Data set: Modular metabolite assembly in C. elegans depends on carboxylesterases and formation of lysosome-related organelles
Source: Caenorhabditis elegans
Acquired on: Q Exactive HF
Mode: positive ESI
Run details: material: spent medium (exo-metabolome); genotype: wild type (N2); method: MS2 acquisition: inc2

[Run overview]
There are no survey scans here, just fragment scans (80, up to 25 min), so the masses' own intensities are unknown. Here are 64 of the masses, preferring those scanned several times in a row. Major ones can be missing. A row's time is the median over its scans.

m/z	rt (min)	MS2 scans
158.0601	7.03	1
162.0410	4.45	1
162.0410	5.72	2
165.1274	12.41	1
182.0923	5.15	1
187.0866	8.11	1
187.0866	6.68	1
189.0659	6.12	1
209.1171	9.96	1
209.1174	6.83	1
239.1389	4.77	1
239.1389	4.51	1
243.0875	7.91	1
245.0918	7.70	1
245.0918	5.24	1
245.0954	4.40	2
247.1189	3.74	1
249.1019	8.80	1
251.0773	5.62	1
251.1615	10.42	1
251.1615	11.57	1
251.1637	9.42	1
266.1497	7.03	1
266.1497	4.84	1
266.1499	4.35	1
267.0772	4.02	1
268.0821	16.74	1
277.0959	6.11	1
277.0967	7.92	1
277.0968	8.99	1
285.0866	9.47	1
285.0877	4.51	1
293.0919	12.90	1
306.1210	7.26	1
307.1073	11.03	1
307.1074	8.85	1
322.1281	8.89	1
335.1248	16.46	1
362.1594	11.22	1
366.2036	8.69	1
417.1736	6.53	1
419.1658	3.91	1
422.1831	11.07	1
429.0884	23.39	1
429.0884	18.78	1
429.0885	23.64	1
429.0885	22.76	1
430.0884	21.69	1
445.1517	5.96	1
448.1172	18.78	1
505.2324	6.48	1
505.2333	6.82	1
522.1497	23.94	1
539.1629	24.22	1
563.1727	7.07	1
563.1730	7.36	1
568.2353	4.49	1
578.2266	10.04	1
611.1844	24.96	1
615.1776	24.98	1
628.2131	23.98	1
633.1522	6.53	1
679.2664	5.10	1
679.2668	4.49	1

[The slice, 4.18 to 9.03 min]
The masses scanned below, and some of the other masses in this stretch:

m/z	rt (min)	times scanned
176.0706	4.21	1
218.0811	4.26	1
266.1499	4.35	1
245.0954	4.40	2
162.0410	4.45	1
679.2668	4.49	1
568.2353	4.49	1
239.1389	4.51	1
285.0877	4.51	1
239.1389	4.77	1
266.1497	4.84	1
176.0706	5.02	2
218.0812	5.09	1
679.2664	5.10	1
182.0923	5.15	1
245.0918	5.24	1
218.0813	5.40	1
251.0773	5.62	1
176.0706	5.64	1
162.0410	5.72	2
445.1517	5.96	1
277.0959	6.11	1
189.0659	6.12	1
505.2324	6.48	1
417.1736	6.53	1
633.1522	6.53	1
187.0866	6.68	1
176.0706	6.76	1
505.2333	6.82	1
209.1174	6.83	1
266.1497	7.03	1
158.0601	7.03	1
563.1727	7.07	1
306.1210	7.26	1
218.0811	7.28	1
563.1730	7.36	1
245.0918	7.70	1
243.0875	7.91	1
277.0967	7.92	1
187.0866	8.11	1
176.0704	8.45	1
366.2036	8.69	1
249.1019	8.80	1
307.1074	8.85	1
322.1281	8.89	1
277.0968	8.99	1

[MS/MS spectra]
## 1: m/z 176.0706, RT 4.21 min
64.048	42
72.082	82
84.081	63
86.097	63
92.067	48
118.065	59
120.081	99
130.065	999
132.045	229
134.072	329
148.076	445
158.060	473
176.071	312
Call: Ion C10H10NO2+, likely [M+H]+ of C10H9NO2; structure open.
Fragment ions: 118.065 = C8H8N+ (loss of C2H2O2); 120.081 = C8H10N+ (loss of C2O2); 130.065 = C9H8N+ (loss of CH2O2); 132.045 = C8H6NO+ (loss of C2H4O); 148.076 = C9H10NO+ (loss of CO); 158.060 = C10H8NO+ (loss of H2O); 176.071 = precursor

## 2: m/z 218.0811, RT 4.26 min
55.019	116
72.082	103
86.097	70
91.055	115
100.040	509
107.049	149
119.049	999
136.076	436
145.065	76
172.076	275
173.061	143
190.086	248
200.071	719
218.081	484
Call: Ion formula C12H12NO3+; adduct and structure open.
Candidates for C12H13NO4 [M+H-H2O]+, with the chance of each: O=C1CCC(=O)N1CC(O)c1ccc(O)cc1 (in silico), p=8%; O=C(O)CCC(=O)NC=Cc1ccc(O)cc1 (in silico), p=6%; other, p=86%
Fragment ions: 55.019 = C3H3O+; 91.055 = C7H7+; 100.040 = C4H6NO2+; 107.049 = C7H7O+; 119.049 = C8H7O+ (loss of C4H5NO2); 136.076 = C8H10NO+ (loss of C4H2O2); 145.065 = C10H9O+ (loss of C2H3NO2); 172.076 = C11H10NO+ (loss of CH2O2); 173.061 = C11H9O2+ (loss of CH3NO); 190.086 = C11H12NO2+ (loss of CO); 200.071 = C12H10NO2+ (loss of H2O); 218.081 = precursor

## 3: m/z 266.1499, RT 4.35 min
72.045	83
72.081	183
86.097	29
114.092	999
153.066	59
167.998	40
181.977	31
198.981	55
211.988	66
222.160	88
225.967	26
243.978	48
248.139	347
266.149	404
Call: Best formula C13H19N3O3 as [M+H]+; not identified further.
Fragment ions: 72.045 = C3H6NO+; 72.081 = C4H10N+; 114.092 = C6H12NO+; 153.066 = C7H9N2O2+; 222.160 = C12H20N3O+ (loss of CO2); 248.139 = C13H18N3O2+ (loss of H2O); 266.149 = precursor

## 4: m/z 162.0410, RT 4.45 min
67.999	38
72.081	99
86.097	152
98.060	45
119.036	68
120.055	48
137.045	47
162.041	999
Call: Precursor loses HNCO to 119.036. Small ions: 119.036 C5H3N4+.

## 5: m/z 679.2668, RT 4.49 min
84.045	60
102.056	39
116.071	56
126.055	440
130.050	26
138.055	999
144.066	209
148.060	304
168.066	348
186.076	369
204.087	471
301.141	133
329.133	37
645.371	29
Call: [M+H]+, C27H42N4O16, CC(=O)NC1C(OC2C3COC(O3)C(NC(C)=O)C2OC(C)C(=O)NC(C)C(=O)NC(CCC(=O)O)C(=O)O)OC(CO)C(O)C1O, (NAG)(anNAM)-Ae [level 2].
Fragment ions: 84.045 = C4H6NO+; 116.071 = C5H10NO2+; 126.055 = C6H8NO2+; 138.055 = C7H8NO2+; 144.066 = C6H10NO3+; 148.060 = C5H10NO4+ (piece *NC(CCC(=O)O)C(=O)O); 168.066 = C8H10NO3+; 186.076 = C8H12NO4+; 204.087 = C8H14NO5+ HexNAc oxonium; 301.141 = C13H21N2O6+

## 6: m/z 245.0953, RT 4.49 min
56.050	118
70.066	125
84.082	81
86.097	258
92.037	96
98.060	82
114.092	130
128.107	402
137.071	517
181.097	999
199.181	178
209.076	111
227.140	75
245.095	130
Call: Ion C10H17N2O3S+, likely [M+H]+ of C10H16N2O3S; structure open.
Candidates for C10H16N2O3S [M+H]+, with the chance of each: Cyclo(L-Pro-OMet), C[S+]([O-])CCC1NC(=O)C2CCCN2C1=O, p=8%; CS(=O)CCN1CC(=O)N2CCCC2C1=O, p=6%; 3-cyclopropyl-1-(2-methylsulfinylethyl)piperazine-2,5-dione, CS(=O)CCN1CC(=O)NC(C2CC2)C1=O, p=3%; other, p=83%
Fragment ions: 56.050 = C3H6N+; 70.066 = C4H8N+; 84.082 = C5H10N+; 86.097 = C5H12N+; 98.060 = C5H8NO+; 114.092 = C6H12NO+; 128.107 = C7H14NO+; 137.071 = C7H9N2O+; 181.097 = C9H13N2O2+ (loss of CH4OS); 209.076 = C10H13N2OS+ (loss of 2 H2O); 245.095 = precursor

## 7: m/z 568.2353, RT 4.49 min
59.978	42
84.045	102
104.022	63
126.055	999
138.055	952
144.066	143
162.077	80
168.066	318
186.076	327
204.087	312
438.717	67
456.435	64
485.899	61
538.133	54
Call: Ion C22H38N3O14+, likely [M+H]+ of C22H37N3O14; structure open.
Candidates for C22H37N3O14 [M+H]+, with the chance of each: (NAG)(NAM)-A, CC(=O)NC1C(OC2C(CO)OC(O)C(NC(C)=O)C2OC(C)C(=O)NC(C)C(=O)O)OC(CO)C(O)C1O, p=11%; CC(=O)NC1C(O)OC(CO)C(OC2OC(CO)C(O)C(OC(C)C(=O)NC(C)C(=O)O)C2NC(C)=O)C1O (in silico), p=5%; other, p=84%
Fragment ions: 84.045 = C4H6NO+; 126.055 = C6H8NO2+; 138.055 = C7H8NO2+; 144.066 = C6H10NO3+; 162.077 = C6H12NO4+; 168.066 = C8H10NO3+; 186.076 = C8H12NO4+; 204.087 = C8H14NO5+

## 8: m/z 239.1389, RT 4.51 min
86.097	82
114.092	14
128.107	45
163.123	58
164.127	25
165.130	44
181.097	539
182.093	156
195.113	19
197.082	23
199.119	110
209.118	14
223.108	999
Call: Ion formula probably C12H19N2O3+.
Candidates for C12H18N2O3 [M+H]+, with the chance of each: N-(5-acetamidopentyl)furan-2-carboxamide, CC(=O)NCCCCCNC(=O)c1ccco1 (in silico), p=11%; other, p=89%
Fragment ions: 86.097 = C5H12N+; 128.107 = C7H14NO+; 163.123 = C10H15N2+ (loss of C2H4O3); 181.097 = C9H13N2O2+ (loss of C3H6O); 223.108 = C11H15N2O3+ (loss of CH4)

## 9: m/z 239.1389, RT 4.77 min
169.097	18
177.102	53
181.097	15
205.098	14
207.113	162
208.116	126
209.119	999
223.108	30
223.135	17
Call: Ion formula probably C12H19N2O3+. Another ion of the same compound would help confirm this.

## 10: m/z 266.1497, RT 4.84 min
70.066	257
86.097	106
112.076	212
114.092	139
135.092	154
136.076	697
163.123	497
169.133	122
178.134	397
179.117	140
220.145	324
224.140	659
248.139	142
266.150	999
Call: Ion C13H20N3O3+, likely [M+H]+ of C13H19N3O3; structure open.
Fragment ions: 70.066 = C4H8N+; 86.097 = C5H12N+; 112.076 = C6H10NO+; 114.092 = C6H12NO+; 135.092 = C8H11N2+; 136.076 = C8H10NO+; 163.123 = C10H15N2+; 169.133 = C9H17N2O+ (loss of C4H3NO2); 178.134 = C10H16N3+ (loss of C3H4O3); 220.145 = C12H18N3O+ (loss of CH2O2); 224.140 = C11H18N3O2+ (loss of C2H2O); 248.139 = C13H18N3O2+ (loss of H2O); 266.150 = precursor

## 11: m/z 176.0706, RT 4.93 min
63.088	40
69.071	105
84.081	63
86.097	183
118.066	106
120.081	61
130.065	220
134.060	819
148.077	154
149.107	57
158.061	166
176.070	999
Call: Ion C10H10NO2+, likely [M+H]+ of C10H9NO2; structure open.
Fragment ions: 118.066 = C8H8N+ (loss of C2H2O2); 120.081 = C8H10N+ (loss of C2O2); 130.065 = C9H8N+ (loss of CH2O2); 134.060 = C8H8NO+ (loss of C2H2O); 148.077 = C9H10NO+ (loss of CO); 158.061 = C10H8NO+ (loss of H2O); 176.070 = precursor

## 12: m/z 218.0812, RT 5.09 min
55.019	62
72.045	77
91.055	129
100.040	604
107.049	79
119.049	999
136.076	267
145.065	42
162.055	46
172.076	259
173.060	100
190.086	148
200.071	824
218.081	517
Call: Ion formula C12H12NO3+; adduct and structure open.
Fragment ions: 55.019 = C3H3O+; 72.045 = C3H6NO+; 91.055 = C7H7+; 100.040 = C4H6NO2+; 107.049 = C7H7O+; 119.049 = C8H7O+ (loss of C4H5NO2); 136.076 = C8H10NO+ (loss of C4H2O2); 145.065 = C10H9O+ (loss of C2H3NO2); 162.055 = C9H8NO2+ (loss of C3H4O); 172.076 = C11H10NO+ (loss of CH2O2); 173.060 = C11H9O2+ (loss of CH3NO); 190.086 = C11H12NO2+ (loss of CO); 200.071 = C12H10NO2+ (loss of H2O); 218.081 = precursor

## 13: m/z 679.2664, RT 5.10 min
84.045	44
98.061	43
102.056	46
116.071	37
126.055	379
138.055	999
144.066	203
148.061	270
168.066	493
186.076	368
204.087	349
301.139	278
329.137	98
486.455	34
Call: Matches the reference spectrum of (NAG)(anNAM)-Ae. Formula C27H42N4O16, ion [M+H]+, structure C(=O)(O)CCC(NC(=O)C(C)NC(=O)C(C)OC1C(NC(C)=O)C2OCC(O2)C1OC1OC(CO)C(O)C(O)C1NC(C)=O)C(=O)O.
Fragment ions: 84.045 = C4H6NO+; 98.061 = C5H8NO+; 116.071 = C5H10NO2+; 126.055 = C6H8NO2+; 138.055 = C7H8NO2+; 144.066 = C6H10NO3+; 148.061 = C5H10NO4+ (piece *NC(CCC(=O)O)C(=O)O); 168.066 = C8H10NO3+; 186.076 = C8H12NO4+; 204.087 = C8H14NO5+ HexNAc oxonium

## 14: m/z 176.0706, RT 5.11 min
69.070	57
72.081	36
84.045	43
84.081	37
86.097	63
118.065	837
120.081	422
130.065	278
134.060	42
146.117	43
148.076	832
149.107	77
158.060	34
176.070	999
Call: Ion C10H10NO2+, likely [M+H]+ of C10H9NO2; structure open.
Fragment ions: 84.045 = C4H6NO+ (loss of C6H4O); 118.065 = C8H8N+ (loss of C2H2O2); 120.081 = C8H10N+ (loss of C2O2); 130.065 = C9H8N+ (loss of CH2O2); 134.060 = C8H8NO+ (loss of C2H2O); 148.076 = C9H10NO+ (loss of CO); 158.060 = C10H8NO+ (loss of H2O); 176.070 = precursor

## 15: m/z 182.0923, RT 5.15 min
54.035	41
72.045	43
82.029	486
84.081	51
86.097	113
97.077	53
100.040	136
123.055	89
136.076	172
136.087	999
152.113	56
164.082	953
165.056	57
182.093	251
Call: Ion formula probably C8H12N3O2+.
Fragment ions: 54.035 = C3H4N+; 72.045 = C3H6NO+; 82.029 = C4H4NO+; 84.081 = C5H10N+ (loss of C3H2N2O2); 86.097 = C5H12N+ (loss of C3N2O2); 97.077 = C5H9N2+ (loss of C3H3NO2); 100.040 = C4H6NO2+ (loss of C4H6N2); 123.055 = C6H7N2O+ (loss of C2H5NO); 136.087 = C7H10N3+ (loss of CH2O2); 164.082 = C8H10N3O+ (loss of H2O); 182.093 = precursor

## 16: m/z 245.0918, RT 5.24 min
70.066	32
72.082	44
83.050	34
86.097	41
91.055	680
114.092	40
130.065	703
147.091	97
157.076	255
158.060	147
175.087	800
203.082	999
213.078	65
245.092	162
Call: Ion C13H13N2O3+, likely [M+H]+ of C13H12N2O3; structure open.
Candidates for C13H12N2O3 [M+H]+, with the chance of each: 1-acetyl-3-benzylidenepiperazine-2,5-dione, CC(=O)N1CC(=O)NC(=Cc2ccccc2)C1=O, p=48%; other, p=52%
Fragment ions: 91.055 = C7H7+; 130.065 = C9H8N+; 147.091 = C9H11N2+ (loss of C4H2O3); 157.076 = C10H9N2+ (loss of C3H4O3); 158.060 = C10H8NO+ (loss of C3H5NO2); 175.087 = C10H11N2O+ (loss of C3H2O2); 203.082 = C11H11N2O2+ (loss of C2H2O); 245.092 = precursor

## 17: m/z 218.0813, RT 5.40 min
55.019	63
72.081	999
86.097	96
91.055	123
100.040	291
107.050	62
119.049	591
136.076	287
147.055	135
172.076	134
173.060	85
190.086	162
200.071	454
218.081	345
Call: Ion formula C12H12NO3+; adduct and structure open. A better scan would help confirm this.
Candidates for C12H13NO4 [M+H-H2O]+, with the chance of each: O=C1CCC(=O)N1CC(O)c1ccc(O)cc1 (in silico), p=7%; O=C(O)CCC(=O)NC=Cc1ccc(O)cc1 (in silico), p=5%; other, p=88%
Fragment ions: 55.019 = C3H3O+; 91.055 = C7H7+; 100.040 = C4H6NO2+; 107.050 = C7H7O+; 119.049 = C8H7O+ (loss of C4H5NO2); 136.076 = C8H10NO+ (loss of C4H2O2); 172.076 = C11H10NO+ (loss of CH2O2); 173.060 = C11H9O2+ (loss of CH3NO); 190.086 = C11H12NO2+ (loss of CO); 200.071 = C12H10NO2+ (loss of H2O); 218.081 = precursor

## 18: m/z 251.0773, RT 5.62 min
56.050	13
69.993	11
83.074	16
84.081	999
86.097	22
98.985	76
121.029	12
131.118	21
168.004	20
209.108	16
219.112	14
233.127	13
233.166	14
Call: Candidate ion formulas, none certain: C10H11N4O4+, score 0.86. The first would be C10H10N4O4 as [M+H]+.

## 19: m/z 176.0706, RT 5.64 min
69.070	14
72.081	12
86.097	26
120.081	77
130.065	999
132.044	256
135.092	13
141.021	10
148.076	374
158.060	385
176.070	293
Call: Ion C10H10NO2+, likely [M+H]+ of C10H9NO2; structure open.
Fragment ions: 120.081 = C8H10N+ (loss of C2O2); 130.065 = C9H8N+ (loss of CH2O2); 132.044 = C8H6NO+ (loss of C2H4O); 148.076 = C9H10NO+ (loss of CO); 158.060 = C10H8NO+ (loss of H2O); 176.070 = precursor

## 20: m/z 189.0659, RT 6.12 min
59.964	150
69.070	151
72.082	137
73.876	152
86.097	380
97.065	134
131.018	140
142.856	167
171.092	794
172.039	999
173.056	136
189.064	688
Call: Ion formula probably C10H9N2O2+.

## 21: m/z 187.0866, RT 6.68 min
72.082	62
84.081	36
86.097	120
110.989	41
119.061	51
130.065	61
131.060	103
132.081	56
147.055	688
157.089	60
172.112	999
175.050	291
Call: Small ions: 131.060 C8H7N2+, 130.065 C9H8N+, 119.061 C7H7N2+, 72.082 C4H10N+.

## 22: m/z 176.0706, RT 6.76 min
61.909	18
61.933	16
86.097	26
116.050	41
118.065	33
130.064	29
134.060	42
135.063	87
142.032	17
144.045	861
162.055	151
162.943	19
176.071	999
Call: Ion formula C10H10NO2+; adduct and structure open. Class: Indoles and derivatives.
Fragment ions: 116.050 = C8H6N+ (loss of C2H4O2); 134.060 = C8H8NO+ (loss of C2H2O); 144.045 = C9H6NO+ (loss of CH4O); 162.055 = C9H8NO2+ (loss of CH2); 176.071 = precursor

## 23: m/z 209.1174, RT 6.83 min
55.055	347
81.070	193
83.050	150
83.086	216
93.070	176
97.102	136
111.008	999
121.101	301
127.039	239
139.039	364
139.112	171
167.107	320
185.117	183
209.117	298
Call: Ion formula C12H17O3+; adduct and structure open.
Fragment ions: 55.055 = C4H7+; 81.070 = C6H9+; 83.050 = C5H7O+; 83.086 = C6H11+; 93.070 = C7H9+; 97.102 = C7H13+; 111.008 = C5H3O3+ (loss of C7H14); 121.101 = C9H13+ (loss of C3H4O3); 127.039 = C6H7O3+ (loss of C6H10); 139.039 = C7H7O3+ (loss of C5H10); 139.112 = C9H15O+ (loss of C3H2O2); 167.107 = C10H15O2+ (loss of C2H2O); 209.117 = precursor

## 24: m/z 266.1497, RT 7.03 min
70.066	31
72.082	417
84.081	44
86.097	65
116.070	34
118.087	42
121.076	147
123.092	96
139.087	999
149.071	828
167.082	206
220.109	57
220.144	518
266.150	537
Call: Ion C13H20N3O3+, likely [M+H]+ of C13H19N3O3; structure open.
Fragment ions: 72.082 = C4H10N+; 84.081 = C5H10N+; 86.097 = C5H12N+; 118.087 = C5H12NO2+; 121.076 = C7H9N2+; 123.092 = C7H11N2+; 139.087 = C7H11N2O+; 149.071 = C8H9N2O+; 167.082 = C8H11N2O2+ (loss of C5H9NO); 220.109 = C11H14N3O2+ (loss of C2H6O); 220.144 = C12H18N3O+ (loss of CH2O2); 266.150 = precursor

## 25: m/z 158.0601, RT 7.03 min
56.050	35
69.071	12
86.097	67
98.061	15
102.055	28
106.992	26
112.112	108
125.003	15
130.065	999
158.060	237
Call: Ion formula C10H8NO+; adduct and structure open.
Fragment ions: 130.065 = C9H8N+ (loss of CO); 158.060 = precursor

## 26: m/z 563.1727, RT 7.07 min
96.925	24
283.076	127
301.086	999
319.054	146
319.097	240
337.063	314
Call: Candidate ion formulas, none certain: C22H31N2O15+, score 0.14.

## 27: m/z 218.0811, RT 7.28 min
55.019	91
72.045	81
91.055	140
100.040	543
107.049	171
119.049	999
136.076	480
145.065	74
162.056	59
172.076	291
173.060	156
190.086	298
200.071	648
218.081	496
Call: Ion formula C12H12NO3+; adduct and structure open.
Fragment ions: 55.019 = C3H3O+; 72.045 = C3H6NO+; 91.055 = C7H7+; 100.040 = C4H6NO2+; 107.049 = C7H7O+; 119.049 = C8H7O+ (loss of C4H5NO2); 136.076 = C8H10NO+ (loss of C4H2O2); 145.065 = C10H9O+ (loss of C2H3NO2); 162.056 = C9H8NO2+ (loss of C3H4O); 172.076 = C11H10NO+ (loss of CH2O2); 173.060 = C11H9O2+ (loss of CH3NO); 190.086 = C11H12NO2+ (loss of CO); 200.071 = C12H10NO2+ (loss of H2O); 218.081 = precursor

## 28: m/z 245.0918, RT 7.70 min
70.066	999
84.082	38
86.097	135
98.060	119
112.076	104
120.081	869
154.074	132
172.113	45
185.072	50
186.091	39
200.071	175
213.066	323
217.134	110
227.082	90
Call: Ion formula probably C13H13N2O3+.
Fragment ions: 70.066 = C4H8N+; 98.060 = C5H8NO+; 120.081 = C8H10N+; 154.074 = C7H10N2O2+•; 185.072 = C11H9N2O+ (loss of C2H4O2); 200.071 = C12H10NO2+ (loss of CH3NO); 213.066 = C12H9N2O2+ (loss of CH4O); 227.082 = C13H11N2O2+ (loss of H2O)

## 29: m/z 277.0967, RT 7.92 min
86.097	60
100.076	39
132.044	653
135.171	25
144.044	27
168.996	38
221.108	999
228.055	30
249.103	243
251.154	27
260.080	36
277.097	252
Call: Ion formula probably C17H13N2O2+.
Fragment ions: 132.044 = C8H6NO+; 221.108 = C15H13N2+ (loss of C2O2); 249.103 = C16H13N2O+ (loss of CO); 277.097 = precursor

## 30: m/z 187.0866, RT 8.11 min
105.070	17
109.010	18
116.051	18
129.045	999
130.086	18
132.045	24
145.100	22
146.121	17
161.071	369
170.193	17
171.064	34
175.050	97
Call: Ion C11H11N2O+, likely [M+H]+ of C11H10N2O; structure open.
Fragment ions: 129.045 = C8H5N2+ (loss of C3H6O); 161.071 = C9H9N2O+ (loss of C2H2)

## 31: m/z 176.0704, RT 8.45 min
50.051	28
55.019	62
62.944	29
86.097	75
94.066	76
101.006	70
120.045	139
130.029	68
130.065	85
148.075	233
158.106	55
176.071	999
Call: Ion formula C10H10NO2+; adduct and structure open.
Fragment ions: 55.019 = C3H3O+; 94.066 = C6H8N+ (loss of C4H2O2); 120.045 = C7H6NO+ (loss of C3H4O); 130.065 = C9H8N+ (loss of CH2O2); 148.075 = C9H10NO+ (loss of CO); 176.071 = precursor

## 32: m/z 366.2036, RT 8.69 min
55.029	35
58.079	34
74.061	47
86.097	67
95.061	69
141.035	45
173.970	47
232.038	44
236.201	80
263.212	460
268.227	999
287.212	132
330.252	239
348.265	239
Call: Precursor loses H3PO4 to 268.227. Small ions: 95.061 C5H7N2+, 86.097 C5H12N+.

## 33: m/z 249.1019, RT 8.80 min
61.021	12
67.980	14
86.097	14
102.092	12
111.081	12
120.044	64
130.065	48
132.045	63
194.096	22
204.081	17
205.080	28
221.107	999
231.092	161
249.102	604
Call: Ion C16H13N2O+; neutral C16H12N2O, RDBE 12; structure open.
Fragment ions: 120.044 = C7H6NO+; 130.065 = C9H8N+; 132.045 = C8H6NO+; 221.107 = C15H13N2+ (loss of CO); 231.092 = C16H11N2+ (loss of H2O); 249.102 = precursor

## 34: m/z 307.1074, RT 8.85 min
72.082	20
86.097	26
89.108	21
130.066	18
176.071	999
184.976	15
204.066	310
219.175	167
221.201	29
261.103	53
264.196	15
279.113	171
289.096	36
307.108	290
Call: Formula C18H14N2O3 ([M+H]+), rings plus double bonds: 13. No structure assigned.
Fragment ions: 176.071 = C10H10NO2+; 204.066 = C11H10NO3+; 261.103 = C17H13N2O+ (loss of CH2O2); 279.113 = C17H15N2O2+ (loss of CO); 307.108 = precursor

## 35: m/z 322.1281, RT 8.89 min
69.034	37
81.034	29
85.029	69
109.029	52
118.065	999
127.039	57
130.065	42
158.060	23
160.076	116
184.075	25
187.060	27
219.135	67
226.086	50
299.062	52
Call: Ion C16H20NO6+, likely [M+H]+ of C16H19NO6; structure open.
Candidates for C16H19NO6 [M+H]+, with the chance of each: CC(=O)OCC1OC(n2ccc3ccccc32)C(O)C(O)C1O (in silico), p=15%; other, p=85%
Fragment ions: 85.029 = C4H5O2+; 109.029 = C6H5O2+; 118.065 = C8H8N+; 127.039 = C6H7O3+; 130.065 = C9H8N+; 160.076 = C10H10NO+; 226.086 = C14H12NO2+

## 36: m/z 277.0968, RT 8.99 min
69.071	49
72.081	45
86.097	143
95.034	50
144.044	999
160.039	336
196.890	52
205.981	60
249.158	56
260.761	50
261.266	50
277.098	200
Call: Candidate ion formulas, none certain: C9H17N4O4S+, score 0.49. Small ions: 86.097 C5H12N+.

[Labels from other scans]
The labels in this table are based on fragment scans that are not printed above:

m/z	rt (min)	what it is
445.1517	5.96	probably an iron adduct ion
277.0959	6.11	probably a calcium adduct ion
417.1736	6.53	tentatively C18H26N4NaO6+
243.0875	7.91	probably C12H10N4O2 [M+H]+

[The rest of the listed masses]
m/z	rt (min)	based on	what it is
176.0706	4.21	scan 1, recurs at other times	probably C10H9NO2 [M+H]+ (perhaps background, or a peak's tail)
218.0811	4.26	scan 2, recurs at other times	C12H12NO3+ (perhaps background, or a peak's tail)
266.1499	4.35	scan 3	probably C13H19N3O3 [M+H]+
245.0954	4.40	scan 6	probably C10H16N2O3S [M+H]+
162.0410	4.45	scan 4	not assigned
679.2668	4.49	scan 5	putatively (NAG)(anNAM)-Ae, C27H42N4O16 [M+H]+
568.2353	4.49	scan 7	probably C22H37N3O14 [M+H]+
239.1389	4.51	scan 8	tentatively C12H19N2O3+
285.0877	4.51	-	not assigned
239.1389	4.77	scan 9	tentatively C12H19N2O3+
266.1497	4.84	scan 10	probably C13H19N3O3 [M+H]+
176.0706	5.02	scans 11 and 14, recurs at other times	probably C10H9NO2 [M+H]+ (perhaps background, or a peak's tail)
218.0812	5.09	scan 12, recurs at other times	C12H12NO3+ (perhaps background, or a peak's tail)
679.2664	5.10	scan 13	putatively (NAG)(anNAM)-Ae, C27H42N4O16 [M+H]+
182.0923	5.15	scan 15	tentatively C8H12N3O2+
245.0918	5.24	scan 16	probably C13H12N2O3 [M+H]+
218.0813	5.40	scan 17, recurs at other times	probably C12H12NO3+ (perhaps background, or a peak's tail)
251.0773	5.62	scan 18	not assigned
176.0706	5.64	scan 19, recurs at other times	probably C10H9NO2 [M+H]+ (perhaps background, or a peak's tail)
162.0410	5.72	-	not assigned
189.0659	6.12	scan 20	tentatively C10H9N2O2+
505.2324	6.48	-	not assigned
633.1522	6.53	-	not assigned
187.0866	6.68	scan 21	not assigned
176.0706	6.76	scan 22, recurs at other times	C10H10NO2+ (perhaps background, or a peak's tail)
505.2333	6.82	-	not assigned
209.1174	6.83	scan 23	C12H17O3+
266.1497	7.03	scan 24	probably C13H19N3O3 [M+H]+
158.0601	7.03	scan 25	C10H8NO+
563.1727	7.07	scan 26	not assigned
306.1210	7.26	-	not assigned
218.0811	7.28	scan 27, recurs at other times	C12H12NO3+ (perhaps background, or a peak's tail)
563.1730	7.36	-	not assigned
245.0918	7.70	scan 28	tentatively C13H13N2O3+
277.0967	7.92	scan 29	tentatively C17H13N2O2+
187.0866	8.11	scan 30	probably C11H10N2O [M+H]+
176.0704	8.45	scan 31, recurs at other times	C10H10NO2+ (perhaps background, or a peak's tail)
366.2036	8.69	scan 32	not assigned
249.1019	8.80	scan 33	C16H13N2O+
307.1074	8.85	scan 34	probably C18H14N2O3 [M+H]+
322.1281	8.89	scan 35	probably C16H19NO6 [M+H]+
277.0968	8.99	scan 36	not assigned